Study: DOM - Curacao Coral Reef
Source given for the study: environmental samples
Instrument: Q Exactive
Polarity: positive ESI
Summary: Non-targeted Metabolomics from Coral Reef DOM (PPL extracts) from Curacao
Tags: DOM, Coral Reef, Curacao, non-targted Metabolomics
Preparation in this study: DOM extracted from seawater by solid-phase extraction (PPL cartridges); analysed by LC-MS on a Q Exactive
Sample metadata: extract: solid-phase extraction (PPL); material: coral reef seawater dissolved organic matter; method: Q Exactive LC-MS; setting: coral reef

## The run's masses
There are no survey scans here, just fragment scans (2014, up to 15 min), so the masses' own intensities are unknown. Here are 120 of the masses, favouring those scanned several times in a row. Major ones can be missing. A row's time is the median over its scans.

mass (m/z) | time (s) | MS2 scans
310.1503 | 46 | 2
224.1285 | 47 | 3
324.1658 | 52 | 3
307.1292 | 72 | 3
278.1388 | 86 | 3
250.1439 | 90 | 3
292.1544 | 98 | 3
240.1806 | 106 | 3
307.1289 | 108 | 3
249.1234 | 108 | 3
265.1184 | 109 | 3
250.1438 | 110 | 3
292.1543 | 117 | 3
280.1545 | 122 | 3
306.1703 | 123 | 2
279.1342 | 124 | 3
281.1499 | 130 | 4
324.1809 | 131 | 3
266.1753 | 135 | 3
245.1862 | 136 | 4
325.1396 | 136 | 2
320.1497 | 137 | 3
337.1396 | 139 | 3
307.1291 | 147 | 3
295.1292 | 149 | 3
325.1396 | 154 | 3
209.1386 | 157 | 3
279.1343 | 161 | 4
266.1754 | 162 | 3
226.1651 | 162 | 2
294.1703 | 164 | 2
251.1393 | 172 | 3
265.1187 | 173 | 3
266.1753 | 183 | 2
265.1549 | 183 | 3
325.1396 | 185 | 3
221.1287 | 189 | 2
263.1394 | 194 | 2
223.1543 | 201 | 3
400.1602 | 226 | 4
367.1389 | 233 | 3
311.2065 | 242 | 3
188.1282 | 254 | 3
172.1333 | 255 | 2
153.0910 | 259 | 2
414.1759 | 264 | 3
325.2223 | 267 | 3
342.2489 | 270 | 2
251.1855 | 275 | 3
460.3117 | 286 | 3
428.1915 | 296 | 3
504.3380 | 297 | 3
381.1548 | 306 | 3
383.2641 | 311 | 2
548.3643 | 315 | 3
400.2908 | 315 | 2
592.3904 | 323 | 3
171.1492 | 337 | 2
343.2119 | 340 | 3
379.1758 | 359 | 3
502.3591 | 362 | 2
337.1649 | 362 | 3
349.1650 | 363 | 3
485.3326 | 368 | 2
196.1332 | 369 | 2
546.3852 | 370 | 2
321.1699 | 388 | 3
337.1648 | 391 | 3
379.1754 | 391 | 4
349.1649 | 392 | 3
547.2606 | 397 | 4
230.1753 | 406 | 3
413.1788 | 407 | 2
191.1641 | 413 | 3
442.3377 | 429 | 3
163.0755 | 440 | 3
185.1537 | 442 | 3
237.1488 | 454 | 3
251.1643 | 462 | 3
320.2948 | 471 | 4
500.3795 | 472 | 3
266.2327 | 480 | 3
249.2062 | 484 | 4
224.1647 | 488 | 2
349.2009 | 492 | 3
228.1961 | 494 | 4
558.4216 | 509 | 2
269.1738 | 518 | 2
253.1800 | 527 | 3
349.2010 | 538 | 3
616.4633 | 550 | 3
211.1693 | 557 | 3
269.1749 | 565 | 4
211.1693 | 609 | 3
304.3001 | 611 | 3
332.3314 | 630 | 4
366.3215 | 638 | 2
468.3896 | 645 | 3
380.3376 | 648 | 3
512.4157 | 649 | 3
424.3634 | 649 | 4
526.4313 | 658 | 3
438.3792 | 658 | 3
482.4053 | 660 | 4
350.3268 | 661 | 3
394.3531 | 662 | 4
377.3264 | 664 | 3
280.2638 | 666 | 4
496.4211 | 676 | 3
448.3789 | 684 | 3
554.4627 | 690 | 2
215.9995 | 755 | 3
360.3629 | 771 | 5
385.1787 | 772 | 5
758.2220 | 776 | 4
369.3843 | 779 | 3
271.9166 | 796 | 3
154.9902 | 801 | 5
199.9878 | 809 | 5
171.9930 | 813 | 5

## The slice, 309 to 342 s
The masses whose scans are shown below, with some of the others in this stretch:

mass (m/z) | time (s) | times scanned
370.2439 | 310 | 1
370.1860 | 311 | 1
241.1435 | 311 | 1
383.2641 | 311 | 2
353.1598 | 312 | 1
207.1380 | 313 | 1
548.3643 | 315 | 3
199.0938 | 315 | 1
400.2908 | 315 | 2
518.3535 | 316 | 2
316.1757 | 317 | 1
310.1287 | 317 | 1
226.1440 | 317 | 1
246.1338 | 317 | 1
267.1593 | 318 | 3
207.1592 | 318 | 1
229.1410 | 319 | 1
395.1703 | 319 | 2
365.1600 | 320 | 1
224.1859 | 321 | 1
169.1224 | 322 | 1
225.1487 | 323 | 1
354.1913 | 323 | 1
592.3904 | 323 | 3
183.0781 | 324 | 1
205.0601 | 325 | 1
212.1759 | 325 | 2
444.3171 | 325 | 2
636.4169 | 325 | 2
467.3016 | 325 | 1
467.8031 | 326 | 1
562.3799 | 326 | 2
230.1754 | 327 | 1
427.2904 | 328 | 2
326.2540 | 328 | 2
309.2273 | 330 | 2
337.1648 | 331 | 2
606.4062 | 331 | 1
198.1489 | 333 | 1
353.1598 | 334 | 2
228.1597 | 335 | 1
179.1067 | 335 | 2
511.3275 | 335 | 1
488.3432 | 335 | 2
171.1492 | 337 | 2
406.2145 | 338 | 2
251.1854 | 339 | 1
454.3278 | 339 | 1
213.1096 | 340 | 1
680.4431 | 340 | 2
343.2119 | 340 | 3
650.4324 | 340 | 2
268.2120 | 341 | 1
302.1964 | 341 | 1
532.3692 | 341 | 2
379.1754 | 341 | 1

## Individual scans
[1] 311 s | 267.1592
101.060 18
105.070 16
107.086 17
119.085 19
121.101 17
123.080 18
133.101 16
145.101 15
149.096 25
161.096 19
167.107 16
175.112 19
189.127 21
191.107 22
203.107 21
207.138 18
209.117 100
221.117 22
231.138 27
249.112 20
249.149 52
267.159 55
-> Ion formula C15H23O4+; adduct and structure open. Confidence 1.00.
Annotated peaks: m/z 267.159 precursor | m/z 249.149 C15H21O3+ | m/z 231.138 C15H19O2+ | m/z 221.117 C13H17O3+ | m/z 209.117 C12H17O3+ | m/z 207.138 C13H19O2+ | m/z 203.107 C13H15O2+ | m/z 191.107 C12H15O2+ | m/z 189.127 C13H17O+ | m/z 175.112 C12H15O+ | m/z 167.107 C10H15O2+ | m/z 161.096 C11H13O+ | m/z 149.096 C10H13O+ | m/z 145.101 C11H13+ | m/z 133.101 C10H13+ | m/z 123.080 C8H11O+ | m/z 121.101 C9H13+ | m/z 119.085 C9H11+ | m/z 107.086 C8H11+ | m/z 105.070 C8H9+ | m/z 101.060 C5H9O2+

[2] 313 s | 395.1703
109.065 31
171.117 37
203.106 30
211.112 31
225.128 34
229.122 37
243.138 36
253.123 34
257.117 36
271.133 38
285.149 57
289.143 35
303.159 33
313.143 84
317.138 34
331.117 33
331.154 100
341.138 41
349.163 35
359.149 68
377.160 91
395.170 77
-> Ion C20H27O8+, likely [M+H]+ of C20H26O8; structure open. Confidence 0.86.
Annotated peaks: m/z 395.170 precursor | m/z 377.160 C20H25O7+ | m/z 359.149 C20H23O6+ | m/z 341.138 C20H21O5+ | m/z 331.154 C19H23O5+ | m/z 331.117 C18H19O6+ | m/z 317.138 C18H21O5+ | m/z 313.143 C19H21O4+ | m/z 303.159 C18H23O4+ | m/z 289.143 C17H21O4+ | m/z 285.149 C18H21O3+ | m/z 271.133 C17H19O3+ | m/z 257.117 C16H17O3+ | m/z 253.123 C17H17O2+ | m/z 243.138 C16H19O2+ | m/z 229.122 C15H17O2+ | m/z 225.128 C16H17O+ | m/z 211.112 C15H15O+ | m/z 203.106 C13H15O2+ | m/z 171.117 C13H15+ | m/z 109.065 C7H9O+

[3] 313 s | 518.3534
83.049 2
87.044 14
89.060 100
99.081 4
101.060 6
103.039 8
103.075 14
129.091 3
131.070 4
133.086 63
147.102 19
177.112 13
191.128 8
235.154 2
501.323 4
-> Ion C23H52NO11+, likely [M+NH4]+ of C23H48O11; structure open. Confidence 0.95.
Annotated peaks: m/z 191.128 C9H19O4+ | m/z 177.112 C8H17O4+ | m/z 147.102 C7H15O3+ | m/z 133.086 C6H13O3+ | m/z 103.075 C5H11O2+ | m/z 103.039 C4H7O3+ | m/z 101.060 C5H9O2+ | m/z 89.060 C4H9O2+ | m/z 87.044 C4H7O2+

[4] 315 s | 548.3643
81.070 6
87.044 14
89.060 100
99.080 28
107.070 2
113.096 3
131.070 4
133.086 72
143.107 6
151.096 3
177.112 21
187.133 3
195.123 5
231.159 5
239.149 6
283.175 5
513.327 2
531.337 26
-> Ion C24H54NO12+, likely [M+NH4]+ of C24H50O12; structure open. Confidence 0.99. Likely class: Organooxygen compounds.
Annotated peaks: m/z 531.337 C24H51O12+ | m/z 283.175 C12H27O7+ | m/z 239.149 C10H23O6+ | m/z 231.159 C12H23O4+ | m/z 195.123 C8H19O5+ | m/z 177.112 C8H17O4+ | m/z 143.107 C8H15O2+ | m/z 133.086 C6H13O3+ | m/z 99.080 C6H11O+ | m/z 89.060 C4H9O2+ | m/z 87.044 C4H7O2+ | m/z 81.070 C6H9+

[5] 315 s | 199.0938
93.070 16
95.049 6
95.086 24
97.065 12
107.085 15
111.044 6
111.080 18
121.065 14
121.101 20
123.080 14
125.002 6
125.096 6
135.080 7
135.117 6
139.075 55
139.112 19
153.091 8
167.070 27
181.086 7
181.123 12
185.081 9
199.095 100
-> Tentative composition C8H16NaO4+. A better scan would help confirm this. Confidence 0.69.
Annotated peaks: m/z 199.095 precursor | m/z 139.075 C8H11O2+ | m/z 125.096 C8H13O+ | m/z 123.080 C8H11O+ | m/z 121.065 C8H9O+ | m/z 111.080 C7H11O+ | m/z 111.044 C6H7O2+ | m/z 107.085 C8H11+ | m/z 97.065 C6H9O+ | m/z 95.086 C7H11+ | m/z 95.049 C6H7O+ | m/z 93.070 C7H9+

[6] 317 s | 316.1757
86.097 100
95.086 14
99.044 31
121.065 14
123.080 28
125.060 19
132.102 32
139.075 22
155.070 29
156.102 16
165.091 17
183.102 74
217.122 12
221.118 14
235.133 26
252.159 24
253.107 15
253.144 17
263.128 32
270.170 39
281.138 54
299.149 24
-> Ion formula C15H26NO6+; adduct and structure open. Confidence 0.99.
Annotated peaks: m/z 299.149 C15H23O6+ | m/z 281.138 C15H21O5+ | m/z 270.170 C14H24NO4+ | m/z 263.128 C15H19O4+ | m/z 253.144 C14H21O4+ | m/z 253.107 C13H17O5+ | m/z 252.159 C14H22NO3+ | m/z 235.133 C14H19O3+ | m/z 221.118 C13H17O3+ | m/z 217.122 C14H17O2+ | m/z 183.102 C10H15O3+ | m/z 165.091 C10H13O2+ | m/z 156.102 C8H14NO2+ | m/z 155.070 C8H11O3+ | m/z 139.075 C8H11O2+ | m/z 125.060 C7H9O2+ | m/z 123.080 C8H11O+ | m/z 121.065 C8H9O+ | m/z 99.044 C5H7O2+ | m/z 95.086 C7H11+

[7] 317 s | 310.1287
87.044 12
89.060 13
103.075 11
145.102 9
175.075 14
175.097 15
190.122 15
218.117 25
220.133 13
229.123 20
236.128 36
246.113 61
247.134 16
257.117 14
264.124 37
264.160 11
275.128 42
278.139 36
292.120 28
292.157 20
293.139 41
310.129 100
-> Ion formula C15H20NO6+; adduct and structure open. Confidence 0.99.
Annotated peaks: m/z 310.129 precursor | m/z 246.113 C14H16NO3+ | m/z 236.128 C13H18NO3+ | m/z 220.133 C13H18NO2+ | m/z 218.117 C13H16NO2+ | m/z 190.122 C12H16NO+ | m/z 175.097 C8H15O4+ | m/z 175.075 C11H11O2+ | m/z 145.102 C11H13+ | m/z 103.075 C5H11O2+ | m/z 89.060 C4H9O2+ | m/z 87.044 C4H7O2+

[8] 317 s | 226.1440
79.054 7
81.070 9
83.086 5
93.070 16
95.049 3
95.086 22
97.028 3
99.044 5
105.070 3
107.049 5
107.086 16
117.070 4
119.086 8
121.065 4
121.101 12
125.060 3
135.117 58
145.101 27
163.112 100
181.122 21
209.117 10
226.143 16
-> Ion formula C12H20NO3+; adduct and structure open. Confidence 1.00.
Annotated peaks: m/z 226.143 precursor | m/z 209.117 C12H17O3+ | m/z 181.122 C11H17O2+ | m/z 163.112 C11H15O+ | m/z 145.101 C11H13+ | m/z 135.117 C10H15+ | m/z 121.101 C9H13+ | m/z 119.086 C9H11+ | m/z 107.086 C8H11+ | m/z 107.049 C7H7O+ | m/z 99.044 C5H7O2+ | m/z 95.086 C7H11+ | m/z 93.070 C7H9+ | m/z 83.086 C6H11+ | m/z 81.070 C6H9+ | m/z 79.054 C6H7+

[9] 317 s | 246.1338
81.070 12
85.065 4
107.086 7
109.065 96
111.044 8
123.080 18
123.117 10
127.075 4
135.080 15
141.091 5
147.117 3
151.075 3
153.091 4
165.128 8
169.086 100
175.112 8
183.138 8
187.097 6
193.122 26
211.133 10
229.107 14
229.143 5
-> Ion C11H20NO5+, likely [M+NH4]+ of C11H16O5; structure open. Confidence 0.99.
Annotated peaks: m/z 229.107 C11H17O5+ | m/z 187.097 C9H15O4+ | m/z 169.086 C9H13O3+ | m/z 141.091 C8H13O2+ | m/z 135.080 C9H11O+ | m/z 127.075 C7H11O2+ | m/z 123.117 C9H15+ | m/z 123.080 C8H11O+ | m/z 111.044 C6H7O2+ | m/z 109.065 C7H9O+ | m/z 107.086 C8H11+ | m/z 85.065 C5H9O+ | m/z 81.070 C6H9+

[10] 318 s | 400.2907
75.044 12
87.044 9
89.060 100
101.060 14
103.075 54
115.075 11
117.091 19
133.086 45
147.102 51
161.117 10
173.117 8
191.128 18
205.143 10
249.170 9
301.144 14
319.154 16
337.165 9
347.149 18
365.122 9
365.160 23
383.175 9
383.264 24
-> Ion C18H42NO8+, likely [M+NH4]+ of C18H38O8; structure open. Confidence 0.95.
Annotated peaks: m/z 383.264 C18H39O8+ | m/z 205.143 C10H21O4+ | m/z 191.128 C9H19O4+ | m/z 173.117 C9H17O3+ | m/z 161.117 C8H17O3+ | m/z 147.102 C7H15O3+ | m/z 133.086 C6H13O3+ | m/z 117.091 C6H13O2+ | m/z 115.075 C6H11O2+ | m/z 103.075 C5H11O2+ | m/z 101.060 C5H9O2+ | m/z 89.060 C4H9O2+ | m/z 87.044 C4H7O2+ | m/z 75.044 C3H7O2+

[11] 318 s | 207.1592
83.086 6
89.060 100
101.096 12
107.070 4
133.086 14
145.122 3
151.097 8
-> Ion formula C10H23O4+; adduct and structure open. Confidence 1.00. Likely class: Organooxygen compounds.
Annotated peaks: m/z 151.097 C6H15O4+ | m/z 133.086 C6H13O3+ | m/z 101.096 C6H13O+ | m/z 89.060 C4H9O2+ | m/z 83.086 C6H11+

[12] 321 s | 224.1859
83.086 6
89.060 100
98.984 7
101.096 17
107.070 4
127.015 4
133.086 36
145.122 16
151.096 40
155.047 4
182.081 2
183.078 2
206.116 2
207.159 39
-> Best structure, with high confidence: Triethylene glycol monobutyl ether, CCCCOCCOCCOCCO (C10H22O4, [M+NH4]+). Confidence 0.96.
Annotated peaks: m/z 207.159 C10H23O4+ | m/z 151.096 C6H15O4+ from *OCCOCCOCCO | m/z 145.122 C8H17O2+ from *CCOCCOCCCC | m/z 107.070 C4H11O3+ from *OCCOCCO | m/z 101.096 C6H13O+ from *CCOCCCC | m/z 89.060 C4H9O2+ from *CCOCCO | m/z 83.086 C6H11+
Chance of each structure for C10H22O4 [M+NH4]+: Triethylene glycol monobutyl ether, CCCCOCCOCCOCCO 0.96 | other 0.04

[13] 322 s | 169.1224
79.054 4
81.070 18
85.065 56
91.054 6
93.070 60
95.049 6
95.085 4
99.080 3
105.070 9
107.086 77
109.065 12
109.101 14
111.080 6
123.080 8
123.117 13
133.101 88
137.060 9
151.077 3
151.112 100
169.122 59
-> Ion formula C10H17O2+; adduct and structure open. Confidence 1.00. Likely class: Lactones.
Annotated peaks: m/z 169.122 precursor | m/z 151.112 C10H15O+ | m/z 133.101 C10H13+ | m/z 123.117 C9H15+ | m/z 123.080 C8H11O+ | m/z 111.080 C7H11O+ | m/z 109.101 C8H13+ | m/z 109.065 C7H9O+ | m/z 107.086 C8H11+ | m/z 105.070 C8H9+ | m/z 95.049 C6H7O+ | m/z 93.070 C7H9+ | m/z 91.054 C7H7+ | m/z 85.065 C5H9O+ | m/z 81.070 C6H9+ | m/z 79.054 C6H7+

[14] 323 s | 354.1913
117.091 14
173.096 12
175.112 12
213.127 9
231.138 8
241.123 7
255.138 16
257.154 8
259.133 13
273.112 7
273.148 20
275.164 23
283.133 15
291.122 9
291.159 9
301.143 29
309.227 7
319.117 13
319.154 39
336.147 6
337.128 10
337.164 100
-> Ion C18H28NO6+, likely [M+NH4]+ of C18H24O6; structure open. Confidence 1.00.
Annotated peaks: m/z 337.164 C18H25O6+ | m/z 319.154 C18H23O5+ | m/z 301.143 C18H21O4+ | m/z 291.159 C17H23O4+ | m/z 291.122 C16H19O5+ | m/z 283.133 C18H19O3+ | m/z 275.164 C17H23O3+ | m/z 273.148 C17H21O3+ | m/z 273.112 C16H17O4+ | m/z 259.133 C16H19O3+ | m/z 257.154 C17H21O2+ | m/z 255.138 C17H19O2+ | m/z 241.123 C16H17O2+ | m/z 231.138 C15H19O2+ | m/z 213.127 C15H17O+ | m/z 175.112 C12H15O+ | m/z 173.096 C12H13O+ | m/z 117.091 C6H13O2+

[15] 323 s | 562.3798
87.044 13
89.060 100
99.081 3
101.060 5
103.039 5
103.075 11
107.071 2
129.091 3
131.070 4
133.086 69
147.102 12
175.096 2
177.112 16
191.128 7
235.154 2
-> Ion C25H56NO12+, likely [M+NH4]+ of C25H52O12; structure open. Confidence 0.98. Likely class: Organooxygen compounds.
Annotated peaks: m/z 191.128 C9H19O4+ | m/z 177.112 C8H17O4+ | m/z 147.102 C7H15O3+ | m/z 133.086 C6H13O3+ | m/z 131.070 C6H11O3+ | m/z 103.075 C5H11O2+ | m/z 103.039 C4H7O3+ | m/z 101.060 C5H9O2+ | m/z 89.060 C4H9O2+ | m/z 87.044 C4H7O2+
Chance of each structure for C25H52O12 [M+NH4]+: CC(C)OCCOCCOCCOCCOCCOCCOCCOCCOCCOCCOCCO 0.06 | CCOCCOCCOCCOCCOCCOCCOCCOCCOCCOCCOCCOC 0.05 | CC(COCCOCCOCCOCCOCCO)OCC(C)OCC(C)OCCOCCOCCO (in silico) 0.04 | other 0.85

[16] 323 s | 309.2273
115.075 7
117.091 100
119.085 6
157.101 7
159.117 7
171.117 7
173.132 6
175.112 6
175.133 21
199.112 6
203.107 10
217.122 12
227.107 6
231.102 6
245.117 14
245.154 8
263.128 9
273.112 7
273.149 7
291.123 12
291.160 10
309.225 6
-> Ion C15H33O6+, likely [M+H]+ of C15H32O6; structure open. Confidence 0.99.
Annotated peaks: m/z 309.225 precursor | m/z 175.133 C9H19O3+ | m/z 159.117 C12H15+ | m/z 157.101 C12H13+ | m/z 119.085 C9H11+ | m/z 117.091 C6H13O2+ | m/z 115.075 C6H11O2+

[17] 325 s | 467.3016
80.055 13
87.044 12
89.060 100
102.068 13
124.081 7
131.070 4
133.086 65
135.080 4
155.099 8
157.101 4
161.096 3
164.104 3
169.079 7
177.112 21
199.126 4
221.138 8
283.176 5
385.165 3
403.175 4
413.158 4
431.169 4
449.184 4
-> Low-mass fragments fit 133.086 C6H13O3+, 89.060 C4H9O2+, 87.044 C4H7O2+. Commonly read as 133.086 (polyethylene glycol unit), 89.060 (polyethylene glycol unit), though other structures fit. Tentative formulas, best first: C26H43O7+, score 0.13.

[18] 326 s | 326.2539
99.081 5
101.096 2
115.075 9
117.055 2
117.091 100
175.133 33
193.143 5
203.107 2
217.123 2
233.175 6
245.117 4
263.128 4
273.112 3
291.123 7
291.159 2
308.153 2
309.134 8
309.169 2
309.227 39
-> Comes out with scan 16, and together they fit one molecule, C15H32O6, as [M+H]+ there and [M+NH4]+ here. So this ion is probably C15H36NO6+.
Annotated peaks: m/z 309.227 C15H33O6+ | m/z 233.175 C12H25O4+ | m/z 193.143 C9H21O4+ | m/z 175.133 C9H19O3+ | m/z 117.091 C6H13O2+ | m/z 115.075 C6H11O2+ | m/z 99.081 C6H11O+

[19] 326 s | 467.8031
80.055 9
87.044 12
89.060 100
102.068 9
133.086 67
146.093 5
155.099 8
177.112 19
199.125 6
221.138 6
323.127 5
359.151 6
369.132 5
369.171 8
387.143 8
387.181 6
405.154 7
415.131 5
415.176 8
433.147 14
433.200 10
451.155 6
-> Low-mass fragments fit 133.086 C6H13O3+, 89.060 C4H9O2+, 87.044 C4H7O2+. Commonly read as 133.086 (polyethylene glycol unit), 89.060 (polyethylene glycol unit), though other structures fit.

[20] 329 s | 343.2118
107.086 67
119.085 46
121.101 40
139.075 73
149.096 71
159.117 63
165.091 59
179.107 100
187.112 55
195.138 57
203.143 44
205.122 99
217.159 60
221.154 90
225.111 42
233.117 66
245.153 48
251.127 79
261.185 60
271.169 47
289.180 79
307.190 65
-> Ion C18H31O6+, likely [M+H]+ of C18H30O6; structure open. Confidence 0.91.
Annotated peaks: m/z 307.190 C18H27O4+ | m/z 289.180 C18H25O3+ | m/z 271.169 C18H23O2+ | m/z 261.185 C17H25O2+ | m/z 245.153 C16H21O2+ | m/z 225.111 C12H17O4+ | m/z 221.154 C14H21O2+ | m/z 217.159 C15H21O+ | m/z 195.138 C12H19O2+ | m/z 187.112 C13H15O+ | m/z 179.107 C11H15O2+ | m/z 165.091 C10H13O2+ | m/z 159.117 C12H15+ | m/z 149.096 C10H13O+ | m/z 139.075 C8H11O2+ | m/z 121.101 C9H13+ | m/z 119.085 C9H11+ | m/z 107.086 C8H11+

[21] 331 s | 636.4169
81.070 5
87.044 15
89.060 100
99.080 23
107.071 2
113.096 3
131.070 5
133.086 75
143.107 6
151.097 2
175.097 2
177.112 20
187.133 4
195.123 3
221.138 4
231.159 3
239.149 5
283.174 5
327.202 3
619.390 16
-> Ion C28H62NO14+, likely [M+NH4]+ of C28H58O14; structure open. Confidence 0.99.
Annotated peaks: m/z 619.390 C28H59O14+ | m/z 283.174 C12H27O7+ | m/z 239.149 C10H23O6+ | m/z 177.112 C8H17O4+ | m/z 143.107 C8H15O2+ | m/z 133.086 C6H13O3+ | m/z 131.070 C6H11O3+ | m/z 99.080 C6H11O+ | m/z 89.060 C4H9O2+ | m/z 87.044 C4H7O2+ | m/z 81.070 C6H9+

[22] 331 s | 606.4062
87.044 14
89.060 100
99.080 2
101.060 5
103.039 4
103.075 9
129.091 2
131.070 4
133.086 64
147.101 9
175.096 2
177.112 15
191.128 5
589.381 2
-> Ion C27H60NO13+, likely [M+NH4]+ of C27H56O13; structure open. Confidence 0.99. Likely class: Organooxygen compounds.
Annotated peaks: m/z 191.128 C9H19O4+ | m/z 177.112 C8H17O4+ | m/z 147.101 C7H15O3+ | m/z 133.086 C6H13O3+ | m/z 131.070 C6H11O3+ | m/z 103.075 C5H11O2+ | m/z 103.039 C4H7O3+ | m/z 101.060 C5H9O2+ | m/z 89.060 C4H9O2+ | m/z 87.044 C4H7O2+

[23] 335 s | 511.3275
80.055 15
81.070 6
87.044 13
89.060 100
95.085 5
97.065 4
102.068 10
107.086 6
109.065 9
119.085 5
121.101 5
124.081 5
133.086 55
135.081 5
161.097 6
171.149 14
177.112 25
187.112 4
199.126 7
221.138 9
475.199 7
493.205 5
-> Low-mass fragments fit 171.149 C9H19N2O+, 133.086 C6H13O3+, 121.101 C9H13+, 109.065 C7H9O+, 107.086 C8H11+, 89.060 C4H9O2+, 87.044 C4H7O2+, 81.070 C6H9+. Commonly read as 133.086 (polyethylene glycol unit), 89.060 (polyethylene glycol unit), though other structures fit. Tentative formulas, best first: C28H47O8+, score 0.46.

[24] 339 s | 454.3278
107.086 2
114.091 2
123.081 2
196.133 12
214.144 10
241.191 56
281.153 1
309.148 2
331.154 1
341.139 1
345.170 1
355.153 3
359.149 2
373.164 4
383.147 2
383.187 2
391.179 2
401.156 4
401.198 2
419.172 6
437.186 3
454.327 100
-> Tentative formulas, best first: C24H44N3O5+, score 0.30.

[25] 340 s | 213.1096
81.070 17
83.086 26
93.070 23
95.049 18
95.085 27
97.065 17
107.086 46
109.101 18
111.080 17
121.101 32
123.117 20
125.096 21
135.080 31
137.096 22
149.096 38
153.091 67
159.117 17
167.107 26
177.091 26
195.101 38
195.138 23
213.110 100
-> Ion C9H18NaO4+, likely [M+Na]+ of C9H18O4; structure open. Another ion of the same compound would help confirm this. Confidence 0.76.
Annotated peaks: m/z 213.110 precursor | m/z 153.091 C9H13O2+ | m/z 137.096 C9H13O+ | m/z 135.080 C9H11O+ | m/z 125.096 C8H13O+ | m/z 121.101 C9H13+ | m/z 111.080 C7H11O+ | m/z 109.101 C8H13+ | m/z 107.086 C8H11+ | m/z 97.065 C6H9O+ | m/z 95.085 C7H11+ | m/z 95.049 C6H7O+ | m/z 93.070 C7H9+ | m/z 83.086 C6H11+ | m/z 81.070 C6H9+

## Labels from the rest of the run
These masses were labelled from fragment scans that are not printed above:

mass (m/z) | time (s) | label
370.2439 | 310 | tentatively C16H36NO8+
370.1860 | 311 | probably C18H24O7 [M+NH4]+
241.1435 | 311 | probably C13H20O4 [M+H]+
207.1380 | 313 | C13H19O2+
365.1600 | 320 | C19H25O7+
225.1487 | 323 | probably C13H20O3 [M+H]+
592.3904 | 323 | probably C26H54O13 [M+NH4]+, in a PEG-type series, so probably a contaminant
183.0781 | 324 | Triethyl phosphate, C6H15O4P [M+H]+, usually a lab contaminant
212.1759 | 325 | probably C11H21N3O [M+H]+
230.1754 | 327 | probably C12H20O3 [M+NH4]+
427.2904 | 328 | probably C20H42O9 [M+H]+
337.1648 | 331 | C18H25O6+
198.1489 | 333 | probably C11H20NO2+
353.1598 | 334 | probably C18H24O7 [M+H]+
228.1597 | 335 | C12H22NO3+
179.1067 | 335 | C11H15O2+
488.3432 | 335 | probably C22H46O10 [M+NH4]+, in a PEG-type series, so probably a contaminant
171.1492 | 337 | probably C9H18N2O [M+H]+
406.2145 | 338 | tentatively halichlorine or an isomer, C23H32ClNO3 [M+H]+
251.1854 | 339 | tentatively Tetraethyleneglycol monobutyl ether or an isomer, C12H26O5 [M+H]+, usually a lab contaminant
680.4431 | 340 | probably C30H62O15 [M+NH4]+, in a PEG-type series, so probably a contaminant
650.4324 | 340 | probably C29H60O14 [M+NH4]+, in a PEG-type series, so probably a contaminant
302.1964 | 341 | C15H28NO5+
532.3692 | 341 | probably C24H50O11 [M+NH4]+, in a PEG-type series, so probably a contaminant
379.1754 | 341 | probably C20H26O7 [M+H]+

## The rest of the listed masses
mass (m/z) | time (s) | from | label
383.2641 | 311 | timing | probably [M+H]+ of the molecule that gives 400.2908 (C18H38O8), in a PEG-type series, so probably a contaminant
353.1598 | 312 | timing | probably [M+H]+ of the molecule that gives 370.1860 (C18H24O7)
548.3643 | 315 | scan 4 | probably C24H50O12 [M+NH4]+, in a PEG-type series, so probably a contaminant
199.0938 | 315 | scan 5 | tentatively C8H16NaO4+
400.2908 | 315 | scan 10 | probably C18H38O8 [M+NH4]+, in a PEG-type series, so probably a contaminant
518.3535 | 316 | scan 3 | probably C23H48O11 [M+NH4]+, in a PEG-type series, so probably a contaminant
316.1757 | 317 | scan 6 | C15H26NO6+
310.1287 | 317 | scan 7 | C15H20NO6+
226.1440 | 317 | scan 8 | C12H20NO3+
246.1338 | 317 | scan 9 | probably C11H16O5 [M+NH4]+
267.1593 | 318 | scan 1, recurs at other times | C15H23O4+ (perhaps background, or a peak's tail)
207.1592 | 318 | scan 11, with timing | probably [M+H]+ of the molecule that gives 224.1859 (Triethylene glycol monobutyl ether), usually a lab contaminant
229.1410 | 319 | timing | probably [M+Na]+ of the molecule that gives 224.1859 (Triethylene glycol monobutyl ether), usually a lab contaminant
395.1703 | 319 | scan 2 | probably C20H26O8 [M+H]+
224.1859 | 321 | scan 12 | Triethylene glycol monobutyl ether, C10H22O4 [M+NH4]+, usually a lab contaminant
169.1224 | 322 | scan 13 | C10H17O2+
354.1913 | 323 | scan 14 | probably C18H24O6 [M+NH4]+
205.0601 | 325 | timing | probably [M+Na]+ of the molecule that gives 183.0781 (Triethyl phosphate), usually a lab contaminant
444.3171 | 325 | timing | probably [M+NH4]+ of the molecule that gives 427.2904 (C20H42O9)
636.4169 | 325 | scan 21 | probably C28H58O14 [M+NH4]+, in a PEG-type series, so probably a contaminant
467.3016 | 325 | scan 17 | unknown
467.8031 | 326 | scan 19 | unknown
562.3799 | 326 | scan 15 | probably C25H52O12 [M+NH4]+, in a PEG-type series, so probably a contaminant
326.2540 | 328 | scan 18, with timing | probably [M+NH4]+ of the molecule that gives 309.2273 (C15H32O6)
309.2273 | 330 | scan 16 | probably C15H32O6 [M+H]+
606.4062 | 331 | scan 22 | probably C27H56O13 [M+NH4]+, in a PEG-type series, so probably a contaminant
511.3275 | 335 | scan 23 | unknown
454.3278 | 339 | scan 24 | unknown
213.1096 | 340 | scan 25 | probably C9H18O4 [M+Na]+
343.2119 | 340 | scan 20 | probably C18H30O6 [M+H]+
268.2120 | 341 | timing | probably [M+NH4]+ of the molecule that gives 251.1854 (tentatively Tetraethyleneglycol monobutyl ether or an isomer), usually a lab contaminant

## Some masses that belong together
- At 311 s, 2 masses probably come from one molecule, C18H24O7: 370.1860 [M+NH4]+ and 353.1598 [M+H]+.
- At 315 s, 2 masses probably come from one molecule, C18H38O8, in a PEG-type series, so probably a contaminant: 400.2908 [M+NH4]+ and 383.2641 [M+H]+.
- At 321 s, 3 masses probably come from one molecule, Triethylene glycol monobutyl ether (C10H22O4), usually a lab contaminant: 224.1859 [M+NH4]+, 207.1592 [M+H]+ and 229.1410 [M+Na]+.
- At 324 s, 2 masses probably come from one molecule, Triethyl phosphate (C6H15O4P), usually a lab contaminant: 183.0781 [M+H]+ and 205.0601 [M+Na]+.
- At 328 s, 2 masses probably come from one molecule, C20H42O9: 427.2904 [M+H]+ and 444.3171 [M+NH4]+.
- At 330 s, 2 masses probably come from one molecule, C15H32O6: 309.2273 [M+H]+ and 326.2540 [M+NH4]+.
- At 339 s, 2 masses probably come from one molecule, tentatively Tetraethyleneglycol monobutyl ether or an isomer (C12H26O5), usually a lab contaminant: 251.1854 [M+H]+ and 268.2120 [M+NH4]+.